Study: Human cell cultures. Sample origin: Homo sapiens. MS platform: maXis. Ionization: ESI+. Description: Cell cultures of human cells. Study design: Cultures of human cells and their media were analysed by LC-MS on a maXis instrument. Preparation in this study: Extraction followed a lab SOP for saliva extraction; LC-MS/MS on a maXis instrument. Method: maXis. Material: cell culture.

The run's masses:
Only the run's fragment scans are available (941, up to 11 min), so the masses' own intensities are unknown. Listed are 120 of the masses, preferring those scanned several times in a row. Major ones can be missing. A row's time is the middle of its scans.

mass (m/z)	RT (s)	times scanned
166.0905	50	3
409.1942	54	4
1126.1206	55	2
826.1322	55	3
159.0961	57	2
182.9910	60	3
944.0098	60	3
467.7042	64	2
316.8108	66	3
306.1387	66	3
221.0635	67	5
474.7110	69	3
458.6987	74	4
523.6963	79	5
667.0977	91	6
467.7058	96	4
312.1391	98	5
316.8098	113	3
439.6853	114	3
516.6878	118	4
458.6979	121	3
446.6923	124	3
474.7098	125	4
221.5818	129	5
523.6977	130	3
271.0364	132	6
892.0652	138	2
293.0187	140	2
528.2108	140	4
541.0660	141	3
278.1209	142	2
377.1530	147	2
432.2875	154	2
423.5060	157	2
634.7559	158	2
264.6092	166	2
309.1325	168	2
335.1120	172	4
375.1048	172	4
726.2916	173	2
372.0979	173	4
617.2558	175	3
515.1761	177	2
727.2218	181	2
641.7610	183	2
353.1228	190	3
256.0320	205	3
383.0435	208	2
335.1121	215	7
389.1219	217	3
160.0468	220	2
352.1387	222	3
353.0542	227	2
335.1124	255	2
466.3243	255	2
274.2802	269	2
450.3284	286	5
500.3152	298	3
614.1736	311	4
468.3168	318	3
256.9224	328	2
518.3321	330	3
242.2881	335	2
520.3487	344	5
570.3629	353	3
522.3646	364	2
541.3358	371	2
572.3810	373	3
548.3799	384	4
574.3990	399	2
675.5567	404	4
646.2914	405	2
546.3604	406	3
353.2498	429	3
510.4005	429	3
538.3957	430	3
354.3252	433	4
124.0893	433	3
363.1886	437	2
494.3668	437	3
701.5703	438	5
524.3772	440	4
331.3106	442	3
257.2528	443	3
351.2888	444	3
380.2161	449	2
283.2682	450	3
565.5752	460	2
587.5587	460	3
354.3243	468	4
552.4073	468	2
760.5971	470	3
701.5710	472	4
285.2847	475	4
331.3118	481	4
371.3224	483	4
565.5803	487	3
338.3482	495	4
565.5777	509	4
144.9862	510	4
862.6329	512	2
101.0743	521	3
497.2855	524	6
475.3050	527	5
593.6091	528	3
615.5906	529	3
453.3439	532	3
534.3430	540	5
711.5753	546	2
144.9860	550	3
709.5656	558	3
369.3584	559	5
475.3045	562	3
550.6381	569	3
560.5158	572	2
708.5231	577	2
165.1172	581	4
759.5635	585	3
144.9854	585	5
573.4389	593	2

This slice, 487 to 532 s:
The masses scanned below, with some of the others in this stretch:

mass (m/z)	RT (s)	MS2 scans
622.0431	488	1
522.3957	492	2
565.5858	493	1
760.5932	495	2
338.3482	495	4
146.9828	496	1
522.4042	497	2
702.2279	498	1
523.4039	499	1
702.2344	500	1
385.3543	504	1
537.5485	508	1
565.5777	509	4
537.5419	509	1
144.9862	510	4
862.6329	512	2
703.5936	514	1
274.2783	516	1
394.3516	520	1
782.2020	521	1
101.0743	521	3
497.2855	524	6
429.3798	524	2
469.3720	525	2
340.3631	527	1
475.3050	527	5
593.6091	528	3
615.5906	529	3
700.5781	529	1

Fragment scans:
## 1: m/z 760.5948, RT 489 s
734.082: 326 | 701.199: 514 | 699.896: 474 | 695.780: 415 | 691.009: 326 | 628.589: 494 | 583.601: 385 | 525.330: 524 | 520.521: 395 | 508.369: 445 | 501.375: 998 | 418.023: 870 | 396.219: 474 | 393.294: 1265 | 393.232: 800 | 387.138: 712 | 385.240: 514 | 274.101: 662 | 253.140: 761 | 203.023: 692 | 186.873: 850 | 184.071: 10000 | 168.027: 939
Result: Tentative composition C42H83NO8P+.

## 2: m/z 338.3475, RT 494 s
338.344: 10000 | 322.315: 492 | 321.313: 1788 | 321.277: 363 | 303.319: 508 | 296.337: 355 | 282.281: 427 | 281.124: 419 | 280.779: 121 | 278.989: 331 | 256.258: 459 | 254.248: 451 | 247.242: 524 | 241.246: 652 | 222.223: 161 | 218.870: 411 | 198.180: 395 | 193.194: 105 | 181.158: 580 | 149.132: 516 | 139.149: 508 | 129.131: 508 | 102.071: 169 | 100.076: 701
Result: Tentative composition C22H44NO+. This scan alone may not settle the call.

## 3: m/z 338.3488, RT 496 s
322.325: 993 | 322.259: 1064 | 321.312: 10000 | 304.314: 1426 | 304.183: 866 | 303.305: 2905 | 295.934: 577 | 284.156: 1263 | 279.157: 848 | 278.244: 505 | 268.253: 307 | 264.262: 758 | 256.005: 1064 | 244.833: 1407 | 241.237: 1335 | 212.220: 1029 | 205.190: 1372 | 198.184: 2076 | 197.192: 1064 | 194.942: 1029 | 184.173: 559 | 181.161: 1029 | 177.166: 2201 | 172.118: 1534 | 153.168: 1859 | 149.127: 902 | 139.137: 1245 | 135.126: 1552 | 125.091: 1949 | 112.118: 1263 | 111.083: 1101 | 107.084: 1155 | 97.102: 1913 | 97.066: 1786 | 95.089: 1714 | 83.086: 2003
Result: Small ions: 111.083 C7H11O+, 97.102 C7H13+, 83.086 C6H11+.

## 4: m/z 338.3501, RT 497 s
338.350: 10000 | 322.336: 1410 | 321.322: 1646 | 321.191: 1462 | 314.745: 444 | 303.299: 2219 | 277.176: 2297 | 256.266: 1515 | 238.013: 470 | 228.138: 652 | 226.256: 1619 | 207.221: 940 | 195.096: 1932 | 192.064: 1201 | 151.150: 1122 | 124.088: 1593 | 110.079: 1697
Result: Mass differences fit NH3 to 321.322.

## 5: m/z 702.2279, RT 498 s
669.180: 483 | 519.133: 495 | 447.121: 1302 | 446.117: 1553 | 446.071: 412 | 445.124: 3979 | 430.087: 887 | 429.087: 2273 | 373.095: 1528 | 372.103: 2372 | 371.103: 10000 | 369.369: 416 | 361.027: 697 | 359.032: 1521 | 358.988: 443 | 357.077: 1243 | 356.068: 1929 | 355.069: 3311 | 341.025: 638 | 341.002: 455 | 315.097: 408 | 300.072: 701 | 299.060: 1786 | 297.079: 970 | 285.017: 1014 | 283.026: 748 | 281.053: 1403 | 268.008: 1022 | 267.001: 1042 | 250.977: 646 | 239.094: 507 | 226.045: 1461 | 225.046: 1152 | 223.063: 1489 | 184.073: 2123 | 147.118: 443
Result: Ranked ion formulas (unconfirmed): C30H40NO18+, score 0.42.

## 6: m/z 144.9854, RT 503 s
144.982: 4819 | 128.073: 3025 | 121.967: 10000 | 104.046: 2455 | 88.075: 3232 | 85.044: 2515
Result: Tentative composition C5H2N2NaS+. This scan alone may not settle the call. Much of the strong signal is not assigned to this ion.

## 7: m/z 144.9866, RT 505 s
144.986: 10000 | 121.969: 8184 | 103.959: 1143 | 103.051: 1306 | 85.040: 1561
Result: Likely inorganic or metal-containing ion. This scan alone may not settle the call.

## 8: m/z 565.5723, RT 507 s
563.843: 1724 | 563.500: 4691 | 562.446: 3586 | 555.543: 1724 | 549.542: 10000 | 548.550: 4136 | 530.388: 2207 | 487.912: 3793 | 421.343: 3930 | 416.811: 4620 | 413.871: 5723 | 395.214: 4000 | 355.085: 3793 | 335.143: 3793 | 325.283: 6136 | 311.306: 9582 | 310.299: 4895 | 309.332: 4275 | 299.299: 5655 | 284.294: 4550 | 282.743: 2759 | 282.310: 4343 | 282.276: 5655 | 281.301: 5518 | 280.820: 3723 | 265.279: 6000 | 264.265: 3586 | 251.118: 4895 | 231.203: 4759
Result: Composition C36H73N2O2+; not identified further. This scan alone may not settle the call.

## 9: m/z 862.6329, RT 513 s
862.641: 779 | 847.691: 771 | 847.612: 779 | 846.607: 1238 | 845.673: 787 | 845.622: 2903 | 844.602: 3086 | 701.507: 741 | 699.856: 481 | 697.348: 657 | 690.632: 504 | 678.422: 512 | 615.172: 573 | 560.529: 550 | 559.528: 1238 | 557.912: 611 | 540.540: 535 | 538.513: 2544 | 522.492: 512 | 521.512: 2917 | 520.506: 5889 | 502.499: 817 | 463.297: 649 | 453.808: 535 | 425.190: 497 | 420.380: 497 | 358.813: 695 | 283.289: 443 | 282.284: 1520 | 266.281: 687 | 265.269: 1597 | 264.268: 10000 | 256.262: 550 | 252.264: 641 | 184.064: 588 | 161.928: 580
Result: Probably Hex2Cer 34:1;O2, C46H87NO13, as [M+H]+.
Assigned peaks: 256.262: C16H34NO+ | 264.268: C18H34N+ | 502.499: C34H64NO+ | 520.506: C34H66NO2+ | 522.492: C33H64NO3+ | 540.540: C34H70NO3+ | 559.528: C34H71O5+ | 690.632: C40H84NO7+ | 701.507: C35H73O13+

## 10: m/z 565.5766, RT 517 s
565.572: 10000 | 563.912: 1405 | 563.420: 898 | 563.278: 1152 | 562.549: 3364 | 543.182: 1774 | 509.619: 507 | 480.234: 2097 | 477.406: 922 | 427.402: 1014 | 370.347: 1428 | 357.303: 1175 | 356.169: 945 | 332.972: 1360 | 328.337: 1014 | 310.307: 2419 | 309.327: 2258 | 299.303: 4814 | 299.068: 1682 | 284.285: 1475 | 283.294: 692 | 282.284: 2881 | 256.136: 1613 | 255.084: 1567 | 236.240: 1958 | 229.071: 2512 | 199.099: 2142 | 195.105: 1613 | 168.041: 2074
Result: Tentative composition C36H73N2O2+. This scan alone may not settle the call.

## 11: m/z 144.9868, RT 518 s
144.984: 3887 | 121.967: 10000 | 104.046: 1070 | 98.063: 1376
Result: Likely inorganic or metal-containing ion. This scan alone may not settle the call.

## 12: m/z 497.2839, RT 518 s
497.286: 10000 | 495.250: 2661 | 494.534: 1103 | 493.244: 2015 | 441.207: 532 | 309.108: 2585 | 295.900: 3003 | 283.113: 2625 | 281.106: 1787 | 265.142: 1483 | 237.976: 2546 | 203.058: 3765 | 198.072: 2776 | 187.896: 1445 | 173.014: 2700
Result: Tentative composition C28H43NaO4P+. This ion alone may not settle the call.

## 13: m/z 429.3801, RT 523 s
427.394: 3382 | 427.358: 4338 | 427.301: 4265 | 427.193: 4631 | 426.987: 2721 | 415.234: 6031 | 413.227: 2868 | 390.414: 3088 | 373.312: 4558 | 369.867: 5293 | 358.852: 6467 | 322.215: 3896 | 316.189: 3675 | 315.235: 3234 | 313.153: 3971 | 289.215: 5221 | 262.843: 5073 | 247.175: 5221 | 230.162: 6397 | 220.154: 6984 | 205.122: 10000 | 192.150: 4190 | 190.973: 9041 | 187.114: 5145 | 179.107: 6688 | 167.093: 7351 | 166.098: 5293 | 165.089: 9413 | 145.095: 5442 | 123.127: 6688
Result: Tentative composition C29H49O2+. This scan alone may not settle the call.

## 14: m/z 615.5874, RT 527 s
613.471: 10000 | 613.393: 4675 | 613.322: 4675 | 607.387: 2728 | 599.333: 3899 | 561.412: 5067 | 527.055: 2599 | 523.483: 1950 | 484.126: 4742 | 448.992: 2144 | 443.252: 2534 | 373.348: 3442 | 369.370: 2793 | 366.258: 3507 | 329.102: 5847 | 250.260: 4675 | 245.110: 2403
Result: Tentative composition C38H76N2NaO2+. This ion alone may not settle the call.

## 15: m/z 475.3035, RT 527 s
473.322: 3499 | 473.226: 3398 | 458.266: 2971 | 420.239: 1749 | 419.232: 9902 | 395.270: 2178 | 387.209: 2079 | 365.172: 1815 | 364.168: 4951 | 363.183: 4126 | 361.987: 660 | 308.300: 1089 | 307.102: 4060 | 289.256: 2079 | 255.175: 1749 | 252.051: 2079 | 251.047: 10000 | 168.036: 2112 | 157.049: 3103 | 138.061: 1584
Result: Tentative composition C28H44O4P+. This scan alone may not settle the call.

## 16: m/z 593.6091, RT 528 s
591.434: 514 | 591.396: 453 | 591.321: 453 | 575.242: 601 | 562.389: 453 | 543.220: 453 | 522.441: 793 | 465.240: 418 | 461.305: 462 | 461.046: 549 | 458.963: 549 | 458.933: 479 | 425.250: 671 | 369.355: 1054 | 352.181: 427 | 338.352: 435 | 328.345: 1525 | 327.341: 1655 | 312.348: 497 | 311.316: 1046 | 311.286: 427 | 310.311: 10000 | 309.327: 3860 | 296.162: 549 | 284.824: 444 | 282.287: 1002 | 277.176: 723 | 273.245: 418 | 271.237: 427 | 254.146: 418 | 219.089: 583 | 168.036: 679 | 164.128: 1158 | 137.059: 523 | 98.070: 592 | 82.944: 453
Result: Tentative composition C38H77N2O2+. This scan alone may not settle the call.
Possible structures for C38H76N2O2 [M+H]+ (probability): CCCCCCCCCCCCCCCCCC(=O)NCCNC(=O)CCCCCCCCCCCCCCCCC: 0.24 | CC(C)CCCCCCCCCCCCCCC(=O)NCCNC(=O)CCCCCCCCCCCCCCC(C)C: 0.09 | not listed: 0.67
Assigned peaks: 137.059: C8H9O2+ | 271.237: C15H31N2O2+ | 309.327: C20H41N2+ | 310.311: C20H40NO+ | 327.341: C20H43N2O+

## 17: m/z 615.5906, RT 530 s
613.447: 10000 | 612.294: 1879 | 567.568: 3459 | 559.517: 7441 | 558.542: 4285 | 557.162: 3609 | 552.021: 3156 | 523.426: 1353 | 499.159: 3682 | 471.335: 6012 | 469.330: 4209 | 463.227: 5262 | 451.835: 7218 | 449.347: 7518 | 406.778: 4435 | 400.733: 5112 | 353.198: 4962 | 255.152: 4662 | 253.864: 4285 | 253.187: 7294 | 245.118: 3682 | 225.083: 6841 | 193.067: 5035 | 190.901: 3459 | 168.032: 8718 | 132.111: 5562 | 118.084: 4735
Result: Tentative composition C38H76N2NaO2+. This ion alone may not settle the call.

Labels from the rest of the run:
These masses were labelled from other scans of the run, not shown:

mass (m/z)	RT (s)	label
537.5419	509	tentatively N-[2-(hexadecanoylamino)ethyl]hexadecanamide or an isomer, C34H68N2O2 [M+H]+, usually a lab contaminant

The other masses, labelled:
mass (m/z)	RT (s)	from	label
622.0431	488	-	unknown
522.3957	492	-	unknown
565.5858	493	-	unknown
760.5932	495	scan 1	tentatively C42H83NO8P+
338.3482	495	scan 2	tentatively C22H44NO+
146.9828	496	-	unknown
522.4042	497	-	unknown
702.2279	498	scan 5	unknown
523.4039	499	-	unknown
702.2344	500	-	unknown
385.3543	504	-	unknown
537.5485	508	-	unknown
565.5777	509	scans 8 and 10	probably C36H73N2O2+
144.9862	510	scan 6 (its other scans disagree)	tentatively C5H2N2NaS+ (the spectrum may be mixed)
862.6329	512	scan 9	likely Hex2Cer 34:1;O2, C46H87NO13 [M+H]+
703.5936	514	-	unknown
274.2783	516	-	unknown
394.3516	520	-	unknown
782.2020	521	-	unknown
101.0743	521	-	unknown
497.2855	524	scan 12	tentatively C28H43NaO4P+
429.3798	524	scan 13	tentatively C29H49O2+
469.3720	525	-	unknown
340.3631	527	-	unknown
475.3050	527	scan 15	tentatively C28H44O4P+
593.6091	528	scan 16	tentatively C38H77N2O2+
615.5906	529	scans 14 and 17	tentatively C38H76N2NaO2+
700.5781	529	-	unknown